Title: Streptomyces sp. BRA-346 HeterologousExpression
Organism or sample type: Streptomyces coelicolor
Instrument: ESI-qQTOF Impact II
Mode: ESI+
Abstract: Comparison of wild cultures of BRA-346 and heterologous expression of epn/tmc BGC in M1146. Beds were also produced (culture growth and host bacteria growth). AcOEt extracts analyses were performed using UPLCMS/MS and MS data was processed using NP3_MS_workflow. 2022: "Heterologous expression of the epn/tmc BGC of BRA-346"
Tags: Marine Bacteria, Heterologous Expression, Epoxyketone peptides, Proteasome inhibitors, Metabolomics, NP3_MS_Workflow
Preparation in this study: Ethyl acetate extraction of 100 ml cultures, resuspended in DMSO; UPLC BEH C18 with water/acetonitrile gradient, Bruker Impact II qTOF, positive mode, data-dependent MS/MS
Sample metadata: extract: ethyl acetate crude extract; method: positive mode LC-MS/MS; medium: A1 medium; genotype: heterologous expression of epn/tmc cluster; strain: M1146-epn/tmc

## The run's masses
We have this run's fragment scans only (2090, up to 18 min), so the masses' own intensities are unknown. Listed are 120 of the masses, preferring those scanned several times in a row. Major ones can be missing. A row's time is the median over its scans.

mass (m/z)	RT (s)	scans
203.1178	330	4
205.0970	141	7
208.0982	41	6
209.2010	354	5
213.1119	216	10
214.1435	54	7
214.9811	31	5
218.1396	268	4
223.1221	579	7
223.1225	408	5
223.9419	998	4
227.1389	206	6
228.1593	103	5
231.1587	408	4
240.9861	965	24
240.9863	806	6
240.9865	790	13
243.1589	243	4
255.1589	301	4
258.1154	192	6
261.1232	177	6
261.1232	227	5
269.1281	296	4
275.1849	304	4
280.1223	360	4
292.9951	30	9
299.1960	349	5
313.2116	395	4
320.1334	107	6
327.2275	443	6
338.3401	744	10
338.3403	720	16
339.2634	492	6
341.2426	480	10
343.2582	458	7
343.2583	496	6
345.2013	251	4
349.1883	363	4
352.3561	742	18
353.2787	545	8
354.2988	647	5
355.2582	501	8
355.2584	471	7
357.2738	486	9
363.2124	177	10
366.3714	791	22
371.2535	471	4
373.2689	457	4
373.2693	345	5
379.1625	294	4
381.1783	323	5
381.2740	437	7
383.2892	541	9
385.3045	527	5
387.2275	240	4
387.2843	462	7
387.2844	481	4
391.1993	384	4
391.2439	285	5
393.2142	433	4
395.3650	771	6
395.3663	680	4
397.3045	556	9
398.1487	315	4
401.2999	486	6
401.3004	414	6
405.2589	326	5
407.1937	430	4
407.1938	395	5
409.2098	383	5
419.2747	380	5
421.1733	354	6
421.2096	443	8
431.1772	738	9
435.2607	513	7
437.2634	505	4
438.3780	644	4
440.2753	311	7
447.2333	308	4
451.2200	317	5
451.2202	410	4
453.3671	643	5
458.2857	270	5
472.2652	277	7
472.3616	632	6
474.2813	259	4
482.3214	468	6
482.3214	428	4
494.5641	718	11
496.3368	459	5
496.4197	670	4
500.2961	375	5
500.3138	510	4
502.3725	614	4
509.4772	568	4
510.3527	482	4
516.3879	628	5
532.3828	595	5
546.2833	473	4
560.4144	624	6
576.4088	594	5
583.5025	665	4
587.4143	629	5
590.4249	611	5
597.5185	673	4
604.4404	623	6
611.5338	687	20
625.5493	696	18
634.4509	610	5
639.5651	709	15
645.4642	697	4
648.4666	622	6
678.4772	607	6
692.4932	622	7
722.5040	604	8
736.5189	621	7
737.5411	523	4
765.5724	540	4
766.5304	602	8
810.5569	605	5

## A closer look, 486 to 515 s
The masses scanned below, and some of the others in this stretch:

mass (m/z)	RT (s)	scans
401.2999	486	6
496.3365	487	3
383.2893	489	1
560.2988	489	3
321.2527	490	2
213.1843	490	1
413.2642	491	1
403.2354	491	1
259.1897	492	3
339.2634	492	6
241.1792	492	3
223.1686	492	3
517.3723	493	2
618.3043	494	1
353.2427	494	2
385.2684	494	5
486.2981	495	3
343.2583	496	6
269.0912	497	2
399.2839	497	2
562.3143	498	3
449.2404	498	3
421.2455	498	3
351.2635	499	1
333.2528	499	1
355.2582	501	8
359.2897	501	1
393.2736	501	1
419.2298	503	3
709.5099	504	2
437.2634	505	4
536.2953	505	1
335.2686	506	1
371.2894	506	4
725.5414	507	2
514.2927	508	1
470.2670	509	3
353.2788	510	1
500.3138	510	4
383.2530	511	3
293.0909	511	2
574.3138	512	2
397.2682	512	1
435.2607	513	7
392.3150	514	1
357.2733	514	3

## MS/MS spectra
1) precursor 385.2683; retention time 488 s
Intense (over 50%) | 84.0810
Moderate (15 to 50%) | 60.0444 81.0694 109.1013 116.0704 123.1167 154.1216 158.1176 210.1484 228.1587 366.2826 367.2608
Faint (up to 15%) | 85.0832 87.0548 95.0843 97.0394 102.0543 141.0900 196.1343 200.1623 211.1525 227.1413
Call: Ion formula C20H37N2O5+; adduct and structure open. Confidence 0.99.
Annotated peaks:
  60.0444 C2H6NO+
  81.0694 C6H9+
  84.0810 C5H10N+
  87.0548 C3H7N2O+
  95.0843 C7H11+
  97.0394 C4H5N2O+
  102.0543 C4H8NO2+
  109.1013 C8H13+
  116.0704 C5H10NO2+
  123.1167 C9H15+
  141.0900 C8H13O2+
  154.1216 C9H16NO+
  158.1176 C8H16NO2+
  196.1343 C11H18NO2+
  200.1623 C11H22NO2+
  210.1484 C12H20NO2+
  228.1587 C12H22NO3+
  367.2608 C20H35N2O4+

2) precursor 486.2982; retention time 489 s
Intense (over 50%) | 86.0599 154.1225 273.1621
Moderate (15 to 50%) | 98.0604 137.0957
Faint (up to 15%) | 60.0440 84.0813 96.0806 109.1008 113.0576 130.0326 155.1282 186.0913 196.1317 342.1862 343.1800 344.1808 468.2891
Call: Low-mass fragments fit 86.0599 C4H8NO+. Tentative formulas, best first: C24H44N3O5S+ 0.15. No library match.

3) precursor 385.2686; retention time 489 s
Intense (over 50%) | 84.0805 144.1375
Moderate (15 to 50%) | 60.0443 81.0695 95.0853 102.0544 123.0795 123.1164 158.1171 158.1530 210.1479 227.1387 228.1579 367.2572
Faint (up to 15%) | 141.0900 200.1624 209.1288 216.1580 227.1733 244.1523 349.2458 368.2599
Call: Ion formula C20H37N2O5+; adduct and structure open. Confidence 0.99.
Annotated peaks:
  60.0443 C2H6NO+
  81.0695 C6H9+
  84.0805 C5H10N+
  95.0853 C7H11+
  102.0544 C4H8NO2+
  123.0795 C8H11O+
  123.1164 C9H15+
  141.0900 C8H13O2+
  144.1375 C8H18NO+
  158.1171 C8H16NO2+
  158.1530 C9H20NO+
  200.1624 C11H22NO2+
  209.1288 C11H17N2O2+
  210.1479 C12H20NO2+
  216.1580 C11H22NO3+
  227.1387 C11H19N2O3+
  227.1733 C12H23N2O2+
  228.1579 C12H22NO3+
  244.1523 C12H22NO4+
  349.2458 C20H33N2O3+
  367.2572 C20H35N2O4+

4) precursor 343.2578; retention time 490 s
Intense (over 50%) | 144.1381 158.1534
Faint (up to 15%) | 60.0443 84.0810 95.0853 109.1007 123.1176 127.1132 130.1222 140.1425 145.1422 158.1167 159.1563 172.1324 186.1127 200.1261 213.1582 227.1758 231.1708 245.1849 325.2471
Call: C18H35N2O4+; most likely C18H34N2O4 as [M+H]+. No structure assigned. Confidence 0.98.
Annotated peaks:
  60.0443 C2H6NO+
  95.0853 C7H11+
  144.1381 C8H18NO+
  158.1534 C9H20NO+
  172.1324 C9H18NO2+
  200.1261 C10H18NO3+
  325.2471 C18H33N2O3+

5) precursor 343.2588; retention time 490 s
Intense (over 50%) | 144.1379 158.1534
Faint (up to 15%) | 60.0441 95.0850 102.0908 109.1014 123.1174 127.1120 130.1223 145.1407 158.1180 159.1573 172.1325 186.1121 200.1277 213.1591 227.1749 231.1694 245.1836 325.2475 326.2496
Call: C18H35N2O4+; most likely C18H34N2O4 as [M+H]+. No structure assigned. Confidence 0.98.
Annotated peaks:
  95.0850 C7H11+
  144.1379 C8H18NO+
  158.1534 C9H20NO+
  200.1277 C10H18NO3+
  231.1694 C11H23N2O3+
  325.2475 C18H33N2O3+

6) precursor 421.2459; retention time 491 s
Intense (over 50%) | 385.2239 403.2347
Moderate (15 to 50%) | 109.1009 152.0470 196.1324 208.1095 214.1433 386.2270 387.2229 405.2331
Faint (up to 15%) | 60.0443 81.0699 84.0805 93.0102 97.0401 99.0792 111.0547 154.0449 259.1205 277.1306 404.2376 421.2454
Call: Best ion formula, uncertain: C21H38KN2O4+. Another ion of the same compound would help confirm this. Confidence 0.65.
Annotated peaks:
  60.0443 C2H6NO+
  81.0699 C6H9+
  84.0805 C5H10N+
  93.0102 C4H6K+
  99.0792 C6H11O+
  109.1009 C8H13+
  111.0547 C5H7N2O+
  152.0470 C6H11KNO+
  196.1324 C11H18NO2+
  208.1095 C10H19KNO+
  214.1433 C11H20NO3+
  259.1205 C13H20KN2O+
  277.1306 C13H22KN2O2+
  385.2239 C21H34KN2O2+
  403.2347 C21H36KN2O3+
  421.2454 precursor

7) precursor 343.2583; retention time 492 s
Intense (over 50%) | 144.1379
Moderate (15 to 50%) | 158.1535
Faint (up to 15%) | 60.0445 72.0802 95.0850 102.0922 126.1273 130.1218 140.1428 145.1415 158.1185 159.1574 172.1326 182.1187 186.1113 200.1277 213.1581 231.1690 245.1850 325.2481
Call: C18H35N2O4+; most likely C18H34N2O4 as [M+H]+. No structure assigned. Confidence 0.99.
Annotated peaks:
  60.0445 C2H6NO+
  95.0850 C7H11+
  144.1379 C8H18NO+
  158.1535 C9H20NO+
  200.1277 C10H18NO3+
  325.2481 C18H33N2O3+

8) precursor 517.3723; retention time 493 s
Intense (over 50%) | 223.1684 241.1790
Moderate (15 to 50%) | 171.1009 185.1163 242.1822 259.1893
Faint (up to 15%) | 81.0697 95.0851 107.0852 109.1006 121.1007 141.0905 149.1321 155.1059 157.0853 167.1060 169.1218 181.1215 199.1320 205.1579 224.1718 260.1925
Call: Ion formula C28H53O8+; adduct and structure open. Confidence 0.98.
Annotated peaks:
  95.0851 C7H11+
  109.1006 C8H13+
  141.0905 C8H13O2+
  155.1059 C9H15O2+
  157.0853 C8H13O3+
  167.1060 C10H15O2+
  171.1009 C9H15O3+
  181.1215 C11H17O2+
  185.1163 C10H17O3+
  223.1684 C14H23O2+
  241.1790 C14H25O3+
  259.1893 C14H27O4+

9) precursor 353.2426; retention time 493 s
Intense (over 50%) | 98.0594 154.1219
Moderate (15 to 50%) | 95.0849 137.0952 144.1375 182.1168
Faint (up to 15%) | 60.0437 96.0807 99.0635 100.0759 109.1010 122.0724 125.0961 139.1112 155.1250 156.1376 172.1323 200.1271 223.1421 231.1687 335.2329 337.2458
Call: Best ion formula, uncertain: C19H33N2O4+. Confidence 0.77.
Annotated peaks:
  60.0437 C2H6NO+
  95.0849 C7H11+
  98.0594 C5H8NO+
  100.0759 C5H10NO+
  109.1010 C8H13+
  137.0952 C9H13O+
  144.1375 C8H18NO+
  154.1219 C9H16NO+
  172.1323 C9H18NO2+
  182.1168 C10H16NO2+
  200.1271 C10H18NO3+
  223.1421 C12H19N2O2+
  335.2329 C19H31N2O3+

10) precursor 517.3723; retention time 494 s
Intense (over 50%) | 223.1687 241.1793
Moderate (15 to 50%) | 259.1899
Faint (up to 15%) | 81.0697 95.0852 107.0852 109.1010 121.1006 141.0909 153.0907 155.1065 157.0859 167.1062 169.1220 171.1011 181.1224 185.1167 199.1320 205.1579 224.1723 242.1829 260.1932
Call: Ion formula C28H53O8+; adduct and structure open. Confidence 0.98.
Annotated peaks:
  95.0852 C7H11+
  141.0909 C8H13O2+
  155.1065 C9H15O2+
  157.0859 C8H13O3+
  167.1062 C10H15O2+
  171.1011 C9H15O3+
  185.1167 C10H17O3+
  223.1687 C14H23O2+
  241.1793 C14H25O3+
  259.1899 C14H27O4+

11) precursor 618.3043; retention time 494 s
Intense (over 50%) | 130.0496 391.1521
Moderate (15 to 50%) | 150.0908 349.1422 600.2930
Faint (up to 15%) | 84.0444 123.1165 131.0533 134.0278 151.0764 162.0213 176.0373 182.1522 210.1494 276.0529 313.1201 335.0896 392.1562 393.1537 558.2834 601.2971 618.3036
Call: Neutral losses: H2O to 600.2930. Tentative formulas, best first: C28H48N3O10S+ 0.22. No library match.

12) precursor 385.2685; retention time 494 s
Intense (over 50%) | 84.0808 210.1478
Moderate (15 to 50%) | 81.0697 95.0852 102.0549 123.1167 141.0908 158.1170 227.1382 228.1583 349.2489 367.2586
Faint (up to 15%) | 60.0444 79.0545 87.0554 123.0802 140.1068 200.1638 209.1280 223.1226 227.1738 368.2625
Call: Ion formula C20H37N2O5+; adduct and structure open. Confidence 0.99.
Annotated peaks:
  60.0444 C2H6NO+
  81.0697 C6H9+
  84.0808 C5H10N+
  87.0554 C3H7N2O+
  95.0852 C7H11+
  102.0549 C4H8NO2+
  123.0802 C8H11O+
  123.1167 C9H15+
  140.1068 C8H14NO+
  141.0908 C8H13O2+
  158.1170 C8H16NO2+
  200.1638 C11H22NO2+
  209.1280 C11H17N2O2+
  210.1478 C12H20NO2+
  227.1382 C11H19N2O3+
  227.1738 C12H23N2O2+
  228.1583 C12H22NO3+
  349.2489 C20H33N2O3+
  367.2586 C20H35N2O4+

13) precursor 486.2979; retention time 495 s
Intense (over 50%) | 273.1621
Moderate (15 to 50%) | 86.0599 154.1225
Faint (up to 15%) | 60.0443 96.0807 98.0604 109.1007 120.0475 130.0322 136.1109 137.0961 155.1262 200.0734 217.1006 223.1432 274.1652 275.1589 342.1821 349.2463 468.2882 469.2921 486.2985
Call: Neutral losses: H2O to 468.2882. Tentative formulas, best first: C24H44N3O5S+ 0.52. If right, neutral C24H43N3O5S, [M+H]+. Assuming C24H44N3O5S+: fragment formulas: 468.2882 C24H42N3O4S+, 342.1821 C16H28N3O3S+, 273.1621 C13H25N2O2S+, 200.0734 C9H14NO2S+, 154.1225 C9H16NO+, 137.0961 C9H13O+, 109.1007 C8H13+, 98.0604 C5H8NO+, 86.0599 C4H8NO+. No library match.

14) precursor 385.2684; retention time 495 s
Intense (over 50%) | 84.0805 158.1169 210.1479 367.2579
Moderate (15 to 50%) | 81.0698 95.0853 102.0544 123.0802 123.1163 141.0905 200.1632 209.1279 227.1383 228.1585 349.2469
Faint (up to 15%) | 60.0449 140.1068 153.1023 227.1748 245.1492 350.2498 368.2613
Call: Ion formula C20H37N2O5+; adduct and structure open. Confidence 0.99.
Annotated peaks:
  60.0449 C2H6NO+
  81.0698 C6H9+
  84.0805 C5H10N+
  95.0853 C7H11+
  102.0544 C4H8NO2+
  123.0802 C8H11O+
  123.1163 C9H15+
  140.1068 C8H14NO+
  141.0905 C8H13O2+
  153.1023 C8H13N2O+
  158.1169 C8H16NO2+
  200.1632 C11H22NO2+
  209.1279 C11H17N2O2+
  210.1479 C12H20NO2+
  227.1383 C11H19N2O3+
  227.1748 C12H23N2O2+
  228.1585 C12H22NO3+
  245.1492 C11H21N2O4+
  349.2469 C20H33N2O3+
  367.2579 C20H35N2O4+

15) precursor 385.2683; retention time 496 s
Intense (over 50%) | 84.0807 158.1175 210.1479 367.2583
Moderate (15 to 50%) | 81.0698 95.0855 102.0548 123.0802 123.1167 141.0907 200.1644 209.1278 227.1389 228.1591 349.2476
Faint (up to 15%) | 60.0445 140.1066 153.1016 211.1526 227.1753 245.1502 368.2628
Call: Ion formula C20H37N2O5+; adduct and structure open. Confidence 0.99.
Annotated peaks:
  60.0445 C2H6NO+
  81.0698 C6H9+
  84.0807 C5H10N+
  95.0855 C7H11+
  102.0548 C4H8NO2+
  123.0802 C8H11O+
  123.1167 C9H15+
  140.1066 C8H14NO+
  141.0907 C8H13O2+
  153.1016 C8H13N2O+
  158.1175 C8H16NO2+
  200.1644 C11H22NO2+
  209.1278 C11H17N2O2+
  210.1479 C12H20NO2+
  227.1389 C11H19N2O3+
  227.1753 C12H23N2O2+
  228.1591 C12H22NO3+
  245.1502 C11H21N2O4+
  349.2476 C20H33N2O3+
  367.2583 C20H35N2O4+

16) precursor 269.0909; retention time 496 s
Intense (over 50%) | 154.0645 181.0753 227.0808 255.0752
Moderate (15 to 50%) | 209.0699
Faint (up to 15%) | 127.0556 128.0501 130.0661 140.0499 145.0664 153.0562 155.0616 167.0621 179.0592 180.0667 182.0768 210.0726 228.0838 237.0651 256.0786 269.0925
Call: C15H13N2O3+; most likely C15H12N2O3 as [M+H]+. No structure assigned. Confidence 0.99. Class: Harmala alkaloids.
Annotated peaks:
  128.0501 C9H6N+
  154.0645 C11H8N+
  155.0616 C10H7N2+
  181.0753 C12H9N2+
  209.0699 C13H9N2O+
  227.0808 C13H11N2O2+
  237.0651 C14H9N2O2+
  255.0752 C14H11N2O3+
  269.0925 precursor
Chance of each structure for C15H12N2O3 [M+H]+:
  14% COC(=O)c1cc2c([nH]c3ccccc32)c(C(C)=O)n1
  9% COC(=O)c1cc2c([nH]c3ccccc32)c(C=CO)n1 (in silico)
  6% COC(=O)c1nc(C=O)c2[nH]c3ccccc3c2c1C
  71% none of these

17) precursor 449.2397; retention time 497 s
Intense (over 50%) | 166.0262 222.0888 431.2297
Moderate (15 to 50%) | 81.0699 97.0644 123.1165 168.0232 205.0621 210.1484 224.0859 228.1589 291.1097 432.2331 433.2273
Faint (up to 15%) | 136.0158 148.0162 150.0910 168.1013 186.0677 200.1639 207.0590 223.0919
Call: Neutral losses: H2O to 431.2297. Low-mass fragments fit 81.0699 C6H9+. Tentative formulas, best first: C22H33N4O6+ 0.17. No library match.

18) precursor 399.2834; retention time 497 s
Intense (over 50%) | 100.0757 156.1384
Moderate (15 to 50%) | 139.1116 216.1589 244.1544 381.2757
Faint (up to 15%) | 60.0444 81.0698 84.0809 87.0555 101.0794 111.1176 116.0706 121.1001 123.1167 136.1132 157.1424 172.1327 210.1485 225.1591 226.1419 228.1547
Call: Ion formula C21H39N2O5+; adduct and structure open. Confidence 0.97.
Annotated peaks:
  60.0444 C2H6NO+
  81.0698 C6H9+
  84.0809 C5H10N+
  87.0555 C3H7N2O+
  100.0757 C5H10NO+
  111.1176 C8H15+
  116.0706 C5H10NO2+
  121.1001 C9H13+
  123.1167 C9H15+
  136.1132 C9H14N+
  139.1116 C9H15O+
  156.1384 C9H18NO+
  172.1327 C9H18NO2+
  210.1485 C12H20NO2+
  216.1589 C11H22NO3+
  225.1591 C12H21N2O2+
  226.1419 C12H20NO3+
  244.1544 C12H22NO4+
  381.2757 C21H37N2O4+

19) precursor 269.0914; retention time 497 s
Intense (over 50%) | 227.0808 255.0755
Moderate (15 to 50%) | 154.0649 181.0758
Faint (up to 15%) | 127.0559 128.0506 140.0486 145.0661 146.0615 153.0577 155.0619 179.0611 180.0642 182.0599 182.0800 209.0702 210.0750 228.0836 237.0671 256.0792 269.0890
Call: C15H13N2O3+; most likely C15H12N2O3 as [M+H]+. No structure assigned. Confidence 0.99. Class: Harmala alkaloids.
Annotated peaks:
  128.0506 C9H6N+
  154.0649 C11H8N+
  181.0758 C12H9N2+
  209.0702 C13H9N2O+
  227.0808 C13H11N2O2+
  237.0671 C14H9N2O2+
  255.0755 C14H11N2O3+
  269.0890 precursor
Chance of each structure for C15H12N2O3 [M+H]+:
  14% COC(=O)c1cc2c([nH]c3ccccc32)c(C(C)=O)n1
  9% COC(=O)c1cc2c([nH]c3ccccc32)c(C=CO)n1 (in silico)
  6% COC(=O)c1nc(C=O)c2[nH]c3ccccc3c2c1C
  71% none of these

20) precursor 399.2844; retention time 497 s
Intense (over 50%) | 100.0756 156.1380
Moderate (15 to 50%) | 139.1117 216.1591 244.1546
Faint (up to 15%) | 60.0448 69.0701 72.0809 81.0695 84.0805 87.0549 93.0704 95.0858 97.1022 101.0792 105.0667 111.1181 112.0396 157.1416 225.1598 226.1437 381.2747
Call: Ion formula C21H39N2O5+; adduct and structure open. Confidence 0.97.
Annotated peaks:
  60.0448 C2H6NO+
  72.0809 C4H10N+
  84.0805 C5H10N+
  93.0704 C7H9+
  100.0756 C5H10NO+
  111.1181 C8H15+
  139.1117 C9H15O+
  156.1380 C9H18NO+
  216.1591 C11H22NO3+
  225.1598 C12H21N2O2+
  226.1437 C12H20NO3+
  244.1546 C12H22NO4+
  381.2747 C21H37N2O4+

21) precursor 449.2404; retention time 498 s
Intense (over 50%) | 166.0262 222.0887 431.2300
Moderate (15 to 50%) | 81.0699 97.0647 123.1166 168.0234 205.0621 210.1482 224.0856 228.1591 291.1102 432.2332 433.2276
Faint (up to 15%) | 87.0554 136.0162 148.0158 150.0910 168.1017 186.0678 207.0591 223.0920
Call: Neutral losses: H2O to 431.2300. Low-mass fragments fit 87.0554 C3H7N2O+, 81.0699 C6H9+. Tentative formulas, best first: C22H33N4O6+ 0.09. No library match.

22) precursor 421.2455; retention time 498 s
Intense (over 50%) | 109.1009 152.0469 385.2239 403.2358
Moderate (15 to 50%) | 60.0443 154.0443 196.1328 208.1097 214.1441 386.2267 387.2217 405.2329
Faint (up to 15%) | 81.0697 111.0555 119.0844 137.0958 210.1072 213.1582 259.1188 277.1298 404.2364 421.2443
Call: Neutral losses: H2O to 403.2358, 2 H2O to 385.2239. Low-mass fragments fit 111.0555 C5H7N2O+, 81.0697 C6H9+, 60.0443 C2H6NO+. No confident formula. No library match.

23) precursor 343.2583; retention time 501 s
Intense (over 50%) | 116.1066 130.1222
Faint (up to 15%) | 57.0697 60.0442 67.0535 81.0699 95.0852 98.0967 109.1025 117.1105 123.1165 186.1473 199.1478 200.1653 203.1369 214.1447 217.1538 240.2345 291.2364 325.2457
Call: Best ion formula, uncertain: C18H35N2O4+. Confidence 0.66.
Annotated peaks:
  57.0697 C4H9+
  60.0442 C2H6NO+
  81.0699 C6H9+
  98.0967 C6H12N+
  116.1066 C6H14NO+
  123.1165 C9H15+
  130.1222 C7H16NO+
  186.1473 C10H20NO2+
  200.1653 C11H22NO2+
  214.1447 C11H20NO3+
  325.2457 C18H33N2O3+

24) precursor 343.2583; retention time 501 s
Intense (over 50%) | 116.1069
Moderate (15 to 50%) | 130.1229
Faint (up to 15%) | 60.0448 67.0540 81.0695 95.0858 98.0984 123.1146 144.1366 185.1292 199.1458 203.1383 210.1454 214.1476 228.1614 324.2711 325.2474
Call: Best ion formula, uncertain: C18H35N2O4+. Confidence 0.66.
Annotated peaks:
  60.0448 C2H6NO+
  81.0695 C6H9+
  116.1069 C6H14NO+
  130.1229 C7H16NO+
  325.2474 C18H33N2O3+

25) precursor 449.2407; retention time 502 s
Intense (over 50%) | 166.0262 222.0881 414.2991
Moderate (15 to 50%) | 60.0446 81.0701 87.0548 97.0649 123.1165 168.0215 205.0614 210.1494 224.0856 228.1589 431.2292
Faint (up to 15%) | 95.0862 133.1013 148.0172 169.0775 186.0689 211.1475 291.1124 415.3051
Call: Neutral losses: H2O to 431.2292. Low-mass fragments fit 133.1013 C10H13+, 95.0862 C7H11+, 87.0548 C3H7N2O+, 81.0701 C6H9+, 60.0446 C2H6NO+. No confident formula. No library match.

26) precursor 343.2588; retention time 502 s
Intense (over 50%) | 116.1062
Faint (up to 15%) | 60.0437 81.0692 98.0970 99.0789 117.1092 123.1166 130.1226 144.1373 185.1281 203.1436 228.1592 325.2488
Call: Best ion formula, uncertain: C18H35N2O4+. Confidence 0.66.
Annotated peaks:
  60.0437 C2H6NO+
  81.0692 C6H9+
  99.0789 C6H11O+
  116.1062 C6H14NO+
  130.1226 C7H16NO+
  144.1373 C8H18NO+
  325.2488 C18H33N2O3+

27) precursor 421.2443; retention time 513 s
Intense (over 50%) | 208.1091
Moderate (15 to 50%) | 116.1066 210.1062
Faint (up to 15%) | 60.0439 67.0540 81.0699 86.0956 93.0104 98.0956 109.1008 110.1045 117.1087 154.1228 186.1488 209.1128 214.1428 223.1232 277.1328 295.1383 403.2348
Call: Tentative formulas, best first: C21H33N4O5+ 0.29. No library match.

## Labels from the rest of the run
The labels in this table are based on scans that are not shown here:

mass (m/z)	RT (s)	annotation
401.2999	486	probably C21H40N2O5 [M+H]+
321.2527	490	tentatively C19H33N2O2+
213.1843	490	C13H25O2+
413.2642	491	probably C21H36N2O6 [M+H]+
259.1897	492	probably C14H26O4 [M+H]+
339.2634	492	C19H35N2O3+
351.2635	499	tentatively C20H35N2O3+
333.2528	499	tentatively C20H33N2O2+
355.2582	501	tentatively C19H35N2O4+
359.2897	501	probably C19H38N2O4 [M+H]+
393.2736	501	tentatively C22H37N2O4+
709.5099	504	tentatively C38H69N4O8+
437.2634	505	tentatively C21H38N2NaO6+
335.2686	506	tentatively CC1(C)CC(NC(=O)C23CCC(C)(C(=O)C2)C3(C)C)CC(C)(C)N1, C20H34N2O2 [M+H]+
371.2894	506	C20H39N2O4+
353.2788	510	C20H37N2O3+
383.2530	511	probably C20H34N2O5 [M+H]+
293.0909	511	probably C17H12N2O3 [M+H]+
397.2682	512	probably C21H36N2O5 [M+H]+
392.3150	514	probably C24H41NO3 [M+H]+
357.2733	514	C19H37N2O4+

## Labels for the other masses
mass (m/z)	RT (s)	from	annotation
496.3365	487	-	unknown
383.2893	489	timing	probably [M+H-H2O]+ of the molecule that gives 401.2999 (C21H40N2O5)
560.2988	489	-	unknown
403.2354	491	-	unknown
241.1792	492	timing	probably [M+H-H2O]+ of the molecule that gives 259.1897 (C14H26O4)
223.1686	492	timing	probably [M+H-2H2O]+ of the molecule that gives 259.1897 (C14H26O4)
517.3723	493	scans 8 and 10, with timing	probably [2M+H]+ of the molecule that gives 259.1897 (C14H26O4)
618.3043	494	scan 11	unknown
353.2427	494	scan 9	tentatively C19H33N2O4+
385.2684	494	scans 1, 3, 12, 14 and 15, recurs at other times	C20H37N2O5+ (perhaps background, or a peak's tail)
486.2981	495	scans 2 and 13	unknown
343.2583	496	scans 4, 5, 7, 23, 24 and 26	probably C18H34N2O4 [M+H]+
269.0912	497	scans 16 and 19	probably C15H12N2O3 [M+H]+
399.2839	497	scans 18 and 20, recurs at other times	C21H39N2O5+ (perhaps background, or a peak's tail)
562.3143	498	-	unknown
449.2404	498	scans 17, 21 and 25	unknown
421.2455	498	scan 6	tentatively C21H38KN2O4+
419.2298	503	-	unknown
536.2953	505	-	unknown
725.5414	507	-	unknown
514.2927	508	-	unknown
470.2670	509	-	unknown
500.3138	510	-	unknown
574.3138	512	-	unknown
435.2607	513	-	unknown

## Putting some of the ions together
- At 486 s, 2 masses probably come from one molecule, C21H40N2O5: 401.2999 [M+H]+ and 383.2893 [M+H-H2O]+.
- At 492 s, 4 masses probably come from one molecule, C14H26O4: 259.1897 [M+H]+, 241.1792 [M+H-H2O]+, 223.1686 [M+H-2H2O]+ and 517.3723 [2M+H]+.